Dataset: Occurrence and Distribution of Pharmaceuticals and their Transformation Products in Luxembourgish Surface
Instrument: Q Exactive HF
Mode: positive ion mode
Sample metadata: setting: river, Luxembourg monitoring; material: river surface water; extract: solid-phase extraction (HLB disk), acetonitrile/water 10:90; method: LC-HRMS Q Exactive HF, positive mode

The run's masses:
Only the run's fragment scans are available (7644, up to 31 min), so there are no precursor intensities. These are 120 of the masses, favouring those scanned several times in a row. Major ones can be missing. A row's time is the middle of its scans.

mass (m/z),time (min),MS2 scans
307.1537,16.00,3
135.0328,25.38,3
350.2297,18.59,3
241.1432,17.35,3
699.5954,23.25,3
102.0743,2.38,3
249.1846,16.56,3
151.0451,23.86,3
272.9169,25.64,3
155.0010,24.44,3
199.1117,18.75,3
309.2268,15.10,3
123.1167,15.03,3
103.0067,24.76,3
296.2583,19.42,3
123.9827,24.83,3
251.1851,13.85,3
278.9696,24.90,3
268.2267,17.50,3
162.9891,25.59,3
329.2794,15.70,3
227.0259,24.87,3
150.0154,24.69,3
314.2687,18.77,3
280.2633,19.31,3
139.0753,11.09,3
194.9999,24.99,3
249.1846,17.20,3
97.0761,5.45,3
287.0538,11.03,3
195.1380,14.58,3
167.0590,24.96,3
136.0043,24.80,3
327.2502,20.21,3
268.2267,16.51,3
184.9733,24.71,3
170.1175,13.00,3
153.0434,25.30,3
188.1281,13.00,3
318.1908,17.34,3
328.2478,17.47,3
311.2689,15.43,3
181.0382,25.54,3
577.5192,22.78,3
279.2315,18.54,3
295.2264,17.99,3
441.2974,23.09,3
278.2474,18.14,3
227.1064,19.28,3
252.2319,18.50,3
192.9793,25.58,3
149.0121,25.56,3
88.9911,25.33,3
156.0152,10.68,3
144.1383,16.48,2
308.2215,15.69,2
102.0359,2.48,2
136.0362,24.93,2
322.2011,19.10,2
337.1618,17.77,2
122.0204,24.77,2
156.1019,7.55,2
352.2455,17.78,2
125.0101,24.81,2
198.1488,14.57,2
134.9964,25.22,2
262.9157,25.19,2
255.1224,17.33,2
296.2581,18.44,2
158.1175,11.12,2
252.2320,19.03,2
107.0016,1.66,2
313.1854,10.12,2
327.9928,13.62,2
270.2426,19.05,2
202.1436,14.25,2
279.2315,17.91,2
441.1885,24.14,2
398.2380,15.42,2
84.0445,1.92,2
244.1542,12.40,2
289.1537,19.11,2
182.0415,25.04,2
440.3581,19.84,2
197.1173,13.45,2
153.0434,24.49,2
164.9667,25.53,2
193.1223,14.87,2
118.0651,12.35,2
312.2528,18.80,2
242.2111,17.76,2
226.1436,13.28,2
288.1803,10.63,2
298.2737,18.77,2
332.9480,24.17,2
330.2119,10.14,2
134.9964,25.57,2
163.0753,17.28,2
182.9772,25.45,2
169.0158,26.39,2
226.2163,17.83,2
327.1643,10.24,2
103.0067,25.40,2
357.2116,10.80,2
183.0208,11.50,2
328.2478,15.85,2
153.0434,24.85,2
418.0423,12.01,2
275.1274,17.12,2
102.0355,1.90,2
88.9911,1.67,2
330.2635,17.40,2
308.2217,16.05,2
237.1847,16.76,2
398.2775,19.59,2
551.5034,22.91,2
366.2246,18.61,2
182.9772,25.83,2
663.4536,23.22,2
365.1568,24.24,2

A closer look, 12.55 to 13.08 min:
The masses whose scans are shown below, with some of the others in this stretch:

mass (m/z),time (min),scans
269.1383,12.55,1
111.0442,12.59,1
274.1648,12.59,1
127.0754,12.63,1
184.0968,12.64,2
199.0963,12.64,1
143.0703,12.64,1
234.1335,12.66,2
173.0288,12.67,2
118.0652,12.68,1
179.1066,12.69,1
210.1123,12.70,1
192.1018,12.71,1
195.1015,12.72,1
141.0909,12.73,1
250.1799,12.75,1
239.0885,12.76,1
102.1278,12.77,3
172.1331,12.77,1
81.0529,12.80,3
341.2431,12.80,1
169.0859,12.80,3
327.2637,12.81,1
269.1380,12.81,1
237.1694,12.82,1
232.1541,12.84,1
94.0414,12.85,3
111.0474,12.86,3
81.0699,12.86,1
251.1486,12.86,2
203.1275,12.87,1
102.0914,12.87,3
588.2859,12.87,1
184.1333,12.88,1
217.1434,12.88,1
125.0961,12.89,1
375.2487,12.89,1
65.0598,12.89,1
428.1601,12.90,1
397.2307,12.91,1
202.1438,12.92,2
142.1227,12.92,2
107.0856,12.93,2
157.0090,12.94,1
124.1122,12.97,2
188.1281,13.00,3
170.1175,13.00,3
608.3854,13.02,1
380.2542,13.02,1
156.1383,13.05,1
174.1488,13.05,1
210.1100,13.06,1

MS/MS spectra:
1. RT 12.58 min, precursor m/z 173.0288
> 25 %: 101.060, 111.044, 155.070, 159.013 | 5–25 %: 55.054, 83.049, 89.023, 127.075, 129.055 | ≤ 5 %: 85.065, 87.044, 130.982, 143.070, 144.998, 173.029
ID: Fragments with one fitting formula: 101.060 C5H9O2+, 55.054 C4H7+.

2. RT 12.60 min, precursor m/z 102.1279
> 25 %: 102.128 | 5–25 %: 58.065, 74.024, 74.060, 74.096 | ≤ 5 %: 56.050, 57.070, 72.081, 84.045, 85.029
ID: Ion C6H16N+, likely [M+H]+ of C6H15N; structure open.

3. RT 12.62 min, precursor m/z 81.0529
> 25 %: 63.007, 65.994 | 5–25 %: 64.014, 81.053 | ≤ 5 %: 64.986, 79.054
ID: Best ion formula, uncertain: C5H6N+. What was isolated is the M+1 isotope of that ion.

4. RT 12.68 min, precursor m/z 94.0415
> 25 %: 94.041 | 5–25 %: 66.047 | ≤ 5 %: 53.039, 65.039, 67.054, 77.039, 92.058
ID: Losses from the precursor: CO to 66.047. Fragments with one fitting formula: 65.039 C5H5+.

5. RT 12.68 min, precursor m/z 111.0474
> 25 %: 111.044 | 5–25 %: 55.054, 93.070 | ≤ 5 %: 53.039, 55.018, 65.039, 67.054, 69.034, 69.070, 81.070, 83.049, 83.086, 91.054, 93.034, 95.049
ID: No confident match or formula.

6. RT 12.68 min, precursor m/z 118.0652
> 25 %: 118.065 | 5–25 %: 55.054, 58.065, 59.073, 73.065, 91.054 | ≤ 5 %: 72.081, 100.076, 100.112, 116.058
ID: The ion is C8H8N+.

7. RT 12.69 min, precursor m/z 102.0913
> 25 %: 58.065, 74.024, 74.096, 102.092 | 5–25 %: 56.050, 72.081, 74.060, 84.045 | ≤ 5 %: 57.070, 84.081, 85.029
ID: The ion is C5H12NO+.
Peaks:
- 56.050: C3H6N+ (C2H6O lost)
- 57.070: C4H9+ (CH3NO lost)
- 58.065: C3H8N+ (C2H4O lost)
- 72.081: C4H10N+ (CH2O lost)
- 74.060: C3H8NO+ (C2H4 lost)
- 74.096: C4H12N+ (CO lost)
- 102.092: precursor

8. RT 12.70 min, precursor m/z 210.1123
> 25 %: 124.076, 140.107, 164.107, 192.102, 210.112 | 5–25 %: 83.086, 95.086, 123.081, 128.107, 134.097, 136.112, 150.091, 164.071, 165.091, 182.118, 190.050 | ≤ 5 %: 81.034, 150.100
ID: Ion C11H16NO3+, likely [M+H]+ of C11H15NO3; structure open.
Peaks:
- 81.034: C5H5O+
- 83.086: C6H11+
- 95.086: C7H11+
- 123.081: C8H11O+ (C3H5NO2 lost)
- 124.076: C7H10NO+ (C4H6O2 lost)
- 128.107: C7H14NO+ (C4H2O2 lost)
- 134.097: C9H12N+ (C2H4O3 lost)
- 136.112: C9H14N+ (C2H2O3 lost)
- 140.107: C8H14NO+ (C3H2O2 lost)
- 150.091: C9H12NO+ (C2H4O2 lost)
- 164.071: C9H10NO2+ (C2H6O lost)
- 164.107: C10H14NO+ (CH2O2 lost)
- 165.091: C10H13O2+ (CH3NO lost)
- 182.118: C10H16NO2+ (CO lost)
- 192.102: C11H14NO2+ (H2O lost)
- 210.112: precursor

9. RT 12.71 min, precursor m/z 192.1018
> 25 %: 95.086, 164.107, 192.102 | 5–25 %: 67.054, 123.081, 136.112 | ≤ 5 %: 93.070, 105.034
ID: Elutes with scan 8, and together they fit one molecule, C11H15NO3, as [M+H]+ there and [M+H-H2O]+ here. So this ion is probably C11H14NO2+.
Peaks:
- 67.054: C5H7+
- 95.086: C7H11+ (C4H3NO2 lost)
- 105.034: C7H5O+ (C4H9NO lost)
- 123.081: C8H11O+ (C3H3NO lost)
- 136.112: C9H14N+ (C2O2 lost)
- 164.107: C10H14NO+ (CO lost)
- 192.102: precursor

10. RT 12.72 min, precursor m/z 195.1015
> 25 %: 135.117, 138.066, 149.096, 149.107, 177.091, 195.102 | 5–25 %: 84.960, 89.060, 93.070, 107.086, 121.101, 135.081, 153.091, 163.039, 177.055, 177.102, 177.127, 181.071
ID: The ion is C11H15O3+.
Peaks:
- 93.070: C7H9+
- 107.086: C8H11+ (C3H4O3 lost)
- 121.101: C9H13+ (C2H2O3 lost)
- 135.081: C9H11O+ (C2H4O2 lost)
- 149.096: C10H13O+ (CH2O2 lost)
- 153.091: C9H13O2+ (C2H2O lost)
- 177.091: C11H13O2+ (H2O lost)
- 195.102: precursor

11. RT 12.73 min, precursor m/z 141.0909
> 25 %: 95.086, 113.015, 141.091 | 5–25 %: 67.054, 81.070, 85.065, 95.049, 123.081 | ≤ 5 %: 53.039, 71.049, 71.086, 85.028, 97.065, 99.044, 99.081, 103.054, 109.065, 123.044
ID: Ion C8H13O2+, likely [M+H]+ of C8H12O2; structure open.
Peaks:
- 53.039: C4H5+ (C4H8O2 lost)
- 67.054: C5H7+ (C3H6O2 lost)
- 71.049: C4H7O+ (C4H6O lost)
- 71.086: C5H11+ (C3H2O2 lost)
- 81.070: C6H9+ (C2H4O2 lost)
- 85.028: C4H5O2+ (C4H8 lost)
- 85.065: C5H9O+ (C3H4O lost)
- 95.049: C6H7O+ (C2H6O lost)
- 95.086: C7H11+ (CH2O2 lost)
- 97.065: C6H9O+ (C2H4O lost)
- 99.044: C5H7O2+ (C3H6 lost)
- 99.081: C6H11O+ (C2H2O lost)
- 109.065: C7H9O+ (CH4O lost)
- 123.081: C8H11O+ (H2O lost)
- 141.091: precursor

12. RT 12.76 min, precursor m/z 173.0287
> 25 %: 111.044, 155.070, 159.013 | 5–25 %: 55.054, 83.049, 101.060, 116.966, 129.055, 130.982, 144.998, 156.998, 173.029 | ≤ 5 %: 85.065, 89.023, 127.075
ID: Fragments with one fitting formula: 111.044 C6H7O2+, 101.060 C5H9O2+, 83.049 C5H7O+, 55.054 C4H7+.

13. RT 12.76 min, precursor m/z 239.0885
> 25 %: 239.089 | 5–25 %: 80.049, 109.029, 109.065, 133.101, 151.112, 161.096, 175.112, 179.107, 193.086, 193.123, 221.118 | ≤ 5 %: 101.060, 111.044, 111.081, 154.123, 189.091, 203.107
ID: Best ion formula, uncertain: C10H16NaO5+. Another ion of the same compound would help confirm this.

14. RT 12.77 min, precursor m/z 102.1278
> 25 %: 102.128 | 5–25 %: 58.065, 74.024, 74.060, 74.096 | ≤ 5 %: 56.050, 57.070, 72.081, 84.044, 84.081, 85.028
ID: Ion C6H16N+, likely [M+H]+ of C6H15N; structure open.

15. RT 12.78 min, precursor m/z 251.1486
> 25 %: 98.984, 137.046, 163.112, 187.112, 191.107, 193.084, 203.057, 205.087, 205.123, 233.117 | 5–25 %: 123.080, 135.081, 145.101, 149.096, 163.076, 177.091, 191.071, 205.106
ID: Best ion formula, uncertain: C11H23O6+. The call may need more than this one scan.

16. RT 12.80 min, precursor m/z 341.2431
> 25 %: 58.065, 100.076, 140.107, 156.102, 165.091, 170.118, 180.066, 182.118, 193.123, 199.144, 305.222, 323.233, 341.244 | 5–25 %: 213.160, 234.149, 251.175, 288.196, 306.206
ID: Best ion formula, uncertain: C18H33N2O4+.
Peaks:
- 58.065: C3H8N+
- 100.076: C5H10NO+
- 140.107: C8H14NO+
- 156.102: C8H14NO2+
- 165.091: C10H13O2+
- 170.118: C9H16NO2+
- 180.066: C9H10NO3+
- 182.118: C10H16NO2+
- 193.123: C12H17O2+
- 199.144: C10H19N2O2+
- 213.160: C11H21N2O2+
- 251.175: C14H23N2O2+ (C4H10O2 lost)
- 288.196: C18H26NO2+ (2 H2O + NH3 lost)
- 305.222: C18H29N2O2+ (2 H2O lost)
- 306.206: C18H28NO3+ (H2O + NH3 lost)
- 323.233: C18H31N2O3+ (H2O lost)
- 341.244: precursor

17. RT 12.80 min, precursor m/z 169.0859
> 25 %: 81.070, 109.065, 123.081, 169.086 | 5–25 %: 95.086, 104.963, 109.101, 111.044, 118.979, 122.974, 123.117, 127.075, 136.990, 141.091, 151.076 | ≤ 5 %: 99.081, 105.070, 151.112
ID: The ion is C9H13O3+.
Peaks:
- 81.070: C6H9+ (C3H4O3 lost)
- 95.086: C7H11+ (C2H2O3 lost)
- 99.081: C6H11O+ (C3H2O2 lost)
- 105.070: C8H9+ (CH2O2 + H2O lost)
- 109.065: C7H9O+ (C2H4O2 lost)
- 111.044: C6H7O2+ (C3H6O lost)
- 123.081: C8H11O+ (CH2O2 lost)
- 127.075: C7H11O2+ (C2H2O lost)
- 141.091: C8H13O2+ (CO lost)
- 151.076: C9H11O2+ (H2O lost)
- 169.086: precursor
Ranked candidates for C9H12O3 [M+H]+:
- 3-methyl-2-(3-oxobutyl)-2H-furan-5-one, CC(=O)CCC1OC(=O)C=C1C, p=0.18
- Epoxyoxophorone, CC1(C)CC(=O)C2OC2(C)C1=O, p=0.04
- 2-(3-oxobutyl)cyclopentane-1,3-dione, CC(=O)CCC1C(=O)CCC1=O, p=0.03
- CC(=O)CCC1=C(C)COC1=O (in silico), p=0.03
- something else, p=0.72

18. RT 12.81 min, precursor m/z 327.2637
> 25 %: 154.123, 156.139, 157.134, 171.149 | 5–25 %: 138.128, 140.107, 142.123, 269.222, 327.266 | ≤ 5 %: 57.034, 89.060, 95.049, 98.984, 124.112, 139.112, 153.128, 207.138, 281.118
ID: The ion is C18H35N2O3+.
Peaks:
- 57.034: C3H5O+
- 138.128: C9H16N+
- 139.112: C9H15O+
- 140.107: C8H14NO+
- 142.123: C8H16NO+
- 154.123: C9H16NO+
- 156.139: C9H18NO+
- 157.134: C8H17N2O+
- 171.149: C9H19N2O+
- 269.222: C15H29N2O2+ (C3H6O lost)
- 327.266: precursor

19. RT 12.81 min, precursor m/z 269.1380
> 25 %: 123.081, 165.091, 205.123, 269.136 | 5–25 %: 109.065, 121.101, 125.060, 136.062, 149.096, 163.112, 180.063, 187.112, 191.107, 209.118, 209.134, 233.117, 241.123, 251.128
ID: Losses from the precursor: H2O to 251.128, C2H4O2 to 209.118, CH2O2 + H2O to 205.123, C6H10O4 to 123.081. Formula candidates: C14H21O5+, score 0.88. Under C14H21O5+: assigned product ions: 251.128 C14H19O4+, 233.117 C14H17O3+, 209.118 C12H17O3+, 205.123 C13H17O2+, 191.107 C12H15O2+, 187.112 C13H15O+, 165.091 C10H13O2+, 163.112 C11H15O+, 149.096 C10H13O+, 125.060 C7H9O2+, 123.081 C8H11O+, 121.101 C9H13+, 109.065 C7H9O+.

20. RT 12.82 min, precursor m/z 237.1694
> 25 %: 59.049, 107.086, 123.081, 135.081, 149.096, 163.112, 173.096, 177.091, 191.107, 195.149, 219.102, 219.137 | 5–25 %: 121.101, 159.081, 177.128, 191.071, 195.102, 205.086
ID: The ion is C11H25O5+. A better scan would help confirm this.

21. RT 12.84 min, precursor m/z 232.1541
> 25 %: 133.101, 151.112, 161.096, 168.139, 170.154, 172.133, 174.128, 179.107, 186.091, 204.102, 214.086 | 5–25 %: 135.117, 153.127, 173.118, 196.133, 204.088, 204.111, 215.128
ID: Best ion formula, uncertain: C11H22NO4+.
Peaks:
- 133.101: C10H13+
- 135.117: C10H15+
- 151.112: C10H15O+
- 153.127: C10H17O+ (CH5NO3 lost)
- 161.096: C11H13O+
- 168.139: C10H18NO+ (CH2O2 + H2O lost)
- 170.154: C10H20NO+ (CH2O3 lost)
- 172.133: C9H18NO2+ (C2H4O2 lost)
- 173.118: C9H17O3+ (C2H5NO lost)
- 179.107: C11H15O2+ (2 H2O + NH3 lost)
- 196.133: C11H18NO2+ (2 H2O lost)
- 215.128: C11H19O4+ (NH3 lost)

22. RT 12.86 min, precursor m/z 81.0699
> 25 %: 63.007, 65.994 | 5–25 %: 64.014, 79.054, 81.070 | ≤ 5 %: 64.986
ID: The ion is C6H9+. Possibly formed in the source.

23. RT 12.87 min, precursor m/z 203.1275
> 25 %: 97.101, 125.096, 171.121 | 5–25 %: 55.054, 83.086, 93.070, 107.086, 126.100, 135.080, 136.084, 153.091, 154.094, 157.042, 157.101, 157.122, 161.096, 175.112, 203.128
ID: [M+H]+ of C10H18O4; a weak lead is COC(=O)CCCCCCCC(=O)O or something close to it.
Peaks:
- 55.054: C4H7+
- 83.086: C6H11+
- 93.070: C7H9+
- 97.101: C7H13+
- 107.086: C8H11+
- 125.096: C8H13O+ (C2H6O3 lost)
- 135.080: C9H11O+
- 153.091: C9H13O2+
- 157.122: C9H17O2+ (CH2O2 lost)
- 203.128: precursor
Ranked candidates for C10H18O4 [M+H]+:
- COC(=O)CCCCCCCC(=O)O, p=0.49
- Sebacic acid, O=C(O)CCCCCCCCC(=O)O, p=0.09
- something else, p=0.42

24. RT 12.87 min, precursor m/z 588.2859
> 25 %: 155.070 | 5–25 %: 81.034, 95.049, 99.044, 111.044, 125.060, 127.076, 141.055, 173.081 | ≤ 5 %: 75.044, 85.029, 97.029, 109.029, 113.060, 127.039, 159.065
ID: Formula candidates: C24H46NO15+, score 0.66; C28H48NO8P2+, score 0.18. Top candidate: [M+NH4]+ of C24H42O15. Under C24H46NO15+: fragments: 173.081 C8H13O4+, 155.070 C8H11O3+, 141.055 C7H9O3+, 127.076 C7H11O2+, 125.060 C7H9O2+, 111.044 C6H7O2+, 99.044 C5H7O2+, 95.049 C6H7O+, 81.034 C5H5O+.

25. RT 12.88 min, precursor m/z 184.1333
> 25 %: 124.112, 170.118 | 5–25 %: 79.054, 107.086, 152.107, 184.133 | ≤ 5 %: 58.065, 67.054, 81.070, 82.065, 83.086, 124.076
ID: The ion is C10H18NO2+.
Peaks:
- 79.054: C6H7+
- 107.086: C8H11+ (C2H7NO2 lost)
- 124.112: C8H14N+ (C2H4O2 lost)
- 152.107: C9H14NO+ (CH4O lost)
- 170.118: C9H16NO2+ (CH2 lost)
- 184.133: precursor

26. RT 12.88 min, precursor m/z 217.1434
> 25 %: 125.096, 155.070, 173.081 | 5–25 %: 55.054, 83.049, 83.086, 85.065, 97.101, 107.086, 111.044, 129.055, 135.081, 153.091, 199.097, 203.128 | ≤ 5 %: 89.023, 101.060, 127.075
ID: Tentatively the lipid MG 8:1 (C11H20O4, [M+H]+).
Peaks:
- 55.054: C4H7+
- 83.049: C5H7O+
- 83.086: C6H11+
- 85.065: C5H9O+
- 97.101: C7H13+
- 101.060: C5H9O2+
- 107.086: C8H11+
- 111.044: C6H7O2+
- 125.096: C8H13O+ (C3H8O3 lost)
- 129.055: C6H9O3+ (C5H12O lost)
- 135.081: C9H11O+
- 153.091: C9H13O2+
- 155.070: C8H11O3+
- 173.081: C8H13O4+ (C3H8 lost)
- 203.128: C10H19O4+ (CH2 lost)

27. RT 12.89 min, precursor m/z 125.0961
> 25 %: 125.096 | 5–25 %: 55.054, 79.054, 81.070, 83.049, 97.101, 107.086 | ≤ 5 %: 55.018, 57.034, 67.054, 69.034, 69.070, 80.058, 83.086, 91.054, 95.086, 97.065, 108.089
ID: The ion is C8H13O+. Possibly formed in the source.
Peaks:
- 55.018: C3H3O+ (C5H10 lost)
- 55.054: C4H7+ (C4H6O lost)
- 57.034: C3H5O+ (C5H8 lost)
- 67.054: C5H7+ (C3H6O lost)
- 69.034: C4H5O+ (C4H8 lost)
- 69.070: C5H9+ (C3H4O lost)
- 79.054: C6H7+ (C2H6O lost)
- 81.070: C6H9+ (C2H4O lost)
- 83.049: C5H7O+ (C3H6 lost)
- 83.086: C6H11+ (C2H2O lost)
- 91.054: C7H7+
- 95.086: C7H11+ (CH2O lost)
- 97.065: C6H9O+ (C2H4 lost)
- 97.101: C7H13+ (CO lost)
- 107.086: C8H11+ (H2O lost)
- 125.096: precursor

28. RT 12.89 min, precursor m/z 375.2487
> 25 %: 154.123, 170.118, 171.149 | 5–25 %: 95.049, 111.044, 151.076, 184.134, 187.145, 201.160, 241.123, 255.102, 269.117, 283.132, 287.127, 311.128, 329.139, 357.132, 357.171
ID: Best ion formula, uncertain: C18H35N2O6+. Class: Fatty Acyls. Another ion of the same compound would help confirm this.
Peaks:
- 95.049: C6H7O+
- 111.044: C6H7O2+
- 151.076: C9H11O2+
- 154.123: C9H16NO+
- 170.118: C9H16NO2+
- 171.149: C9H19N2O+
- 184.134: C10H18NO2+
- 187.145: C9H19N2O2+
- 201.160: C10H21N2O2+

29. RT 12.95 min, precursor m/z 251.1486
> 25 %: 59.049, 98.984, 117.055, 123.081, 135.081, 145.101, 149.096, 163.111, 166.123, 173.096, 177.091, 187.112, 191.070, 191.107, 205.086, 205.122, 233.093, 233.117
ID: Best ion formula, uncertain: C11H23O6+. The call may need more than this one scan.

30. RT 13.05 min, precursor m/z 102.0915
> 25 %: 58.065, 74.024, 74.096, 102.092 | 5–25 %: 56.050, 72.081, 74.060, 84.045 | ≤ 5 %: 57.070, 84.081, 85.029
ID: The ion is C5H12NO+.
Peaks:
- 56.050: C3H6N+ (C2H6O lost)
- 57.070: C4H9+ (CH3NO lost)
- 58.065: C3H8N+ (C2H4O lost)
- 72.081: C4H10N+ (CH2O lost)
- 74.060: C3H8NO+ (C2H4 lost)
- 74.096: C4H12N+ (CO lost)
- 102.092: precursor

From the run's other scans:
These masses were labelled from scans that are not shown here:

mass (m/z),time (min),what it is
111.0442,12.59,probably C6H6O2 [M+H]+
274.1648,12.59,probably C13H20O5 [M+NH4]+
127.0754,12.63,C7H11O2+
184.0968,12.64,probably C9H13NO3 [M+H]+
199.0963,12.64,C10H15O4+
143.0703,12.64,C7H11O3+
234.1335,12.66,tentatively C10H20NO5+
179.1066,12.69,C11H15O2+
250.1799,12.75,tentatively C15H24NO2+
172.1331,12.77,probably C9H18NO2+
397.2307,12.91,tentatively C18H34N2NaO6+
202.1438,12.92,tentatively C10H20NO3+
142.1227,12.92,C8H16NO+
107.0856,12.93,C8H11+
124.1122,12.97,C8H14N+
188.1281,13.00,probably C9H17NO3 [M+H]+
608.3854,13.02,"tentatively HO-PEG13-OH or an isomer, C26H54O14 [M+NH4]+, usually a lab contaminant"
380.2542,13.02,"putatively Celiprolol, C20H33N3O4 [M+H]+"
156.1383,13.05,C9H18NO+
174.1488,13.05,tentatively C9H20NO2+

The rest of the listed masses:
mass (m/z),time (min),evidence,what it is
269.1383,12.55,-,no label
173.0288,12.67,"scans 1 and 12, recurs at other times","no label (perhaps background, or a peak's tail)"
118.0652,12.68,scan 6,probably C8H8N+
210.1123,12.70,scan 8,probably C11H15NO3 [M+H]+
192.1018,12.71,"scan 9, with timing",probably [M+H-H2O]+ of the molecule that gives 210.1123 (C11H15NO3)
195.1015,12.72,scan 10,C11H15O3+
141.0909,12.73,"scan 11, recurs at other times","probably C8H12O2 [M+H]+ (perhaps background, or a peak's tail)"
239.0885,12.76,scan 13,tentatively C10H16NaO5+
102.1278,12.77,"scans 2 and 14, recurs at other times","probably C6H15N [M+H]+ (perhaps background, or a peak's tail)"
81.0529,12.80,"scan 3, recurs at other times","perhaps an isotope peak of C5H6N+ (perhaps background, or a peak's tail)"
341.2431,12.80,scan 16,tentatively C18H33N2O4+
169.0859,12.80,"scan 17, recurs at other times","C9H13O3+ (perhaps background, or a peak's tail)"
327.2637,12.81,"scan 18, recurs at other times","C18H35N2O3+ (perhaps background, or a peak's tail)"
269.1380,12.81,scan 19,no label
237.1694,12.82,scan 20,probably C11H25O5+
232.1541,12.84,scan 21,tentatively C11H22NO4+
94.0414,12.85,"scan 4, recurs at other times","no label (perhaps background, or a peak's tail)"
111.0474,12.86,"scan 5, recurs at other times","no label (perhaps background, or a peak's tail)"
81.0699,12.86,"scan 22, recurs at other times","probably C6H9+ (perhaps background, or a peak's tail)"
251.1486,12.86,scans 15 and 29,tentatively C11H23O6+
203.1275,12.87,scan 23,"tentatively COC(=O)CCCCCCCC(=O)O or an isomer, C10H18O4 [M+H]+"
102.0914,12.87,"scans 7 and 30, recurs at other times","C5H12NO+ (perhaps background, or a peak's tail)"
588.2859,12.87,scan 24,no label
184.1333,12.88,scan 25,C10H18NO2+
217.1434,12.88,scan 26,"tentatively MG 8:1, C11H20O4 [M+H]+"
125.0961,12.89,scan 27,C8H13O+
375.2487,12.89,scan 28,tentatively C18H35N2O6+
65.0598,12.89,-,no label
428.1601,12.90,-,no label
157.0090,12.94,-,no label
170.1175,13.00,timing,probably [M+H-H2O]+ of the molecule that gives 188.1281 (C9H17NO3)
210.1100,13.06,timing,probably [M+Na]+ of the molecule that gives 188.1281 (C9H17NO3)

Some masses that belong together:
- At 12.70 min, 2 masses probably come from one molecule, C11H15NO3: 210.1123 [M+H]+ and 192.1018 [M+H-H2O]+.
- At 13.00 min, 3 masses probably come from one molecule, C9H17NO3: 188.1281 [M+H]+, 210.1100 [M+Na]+ and 170.1175 [M+H-H2O]+.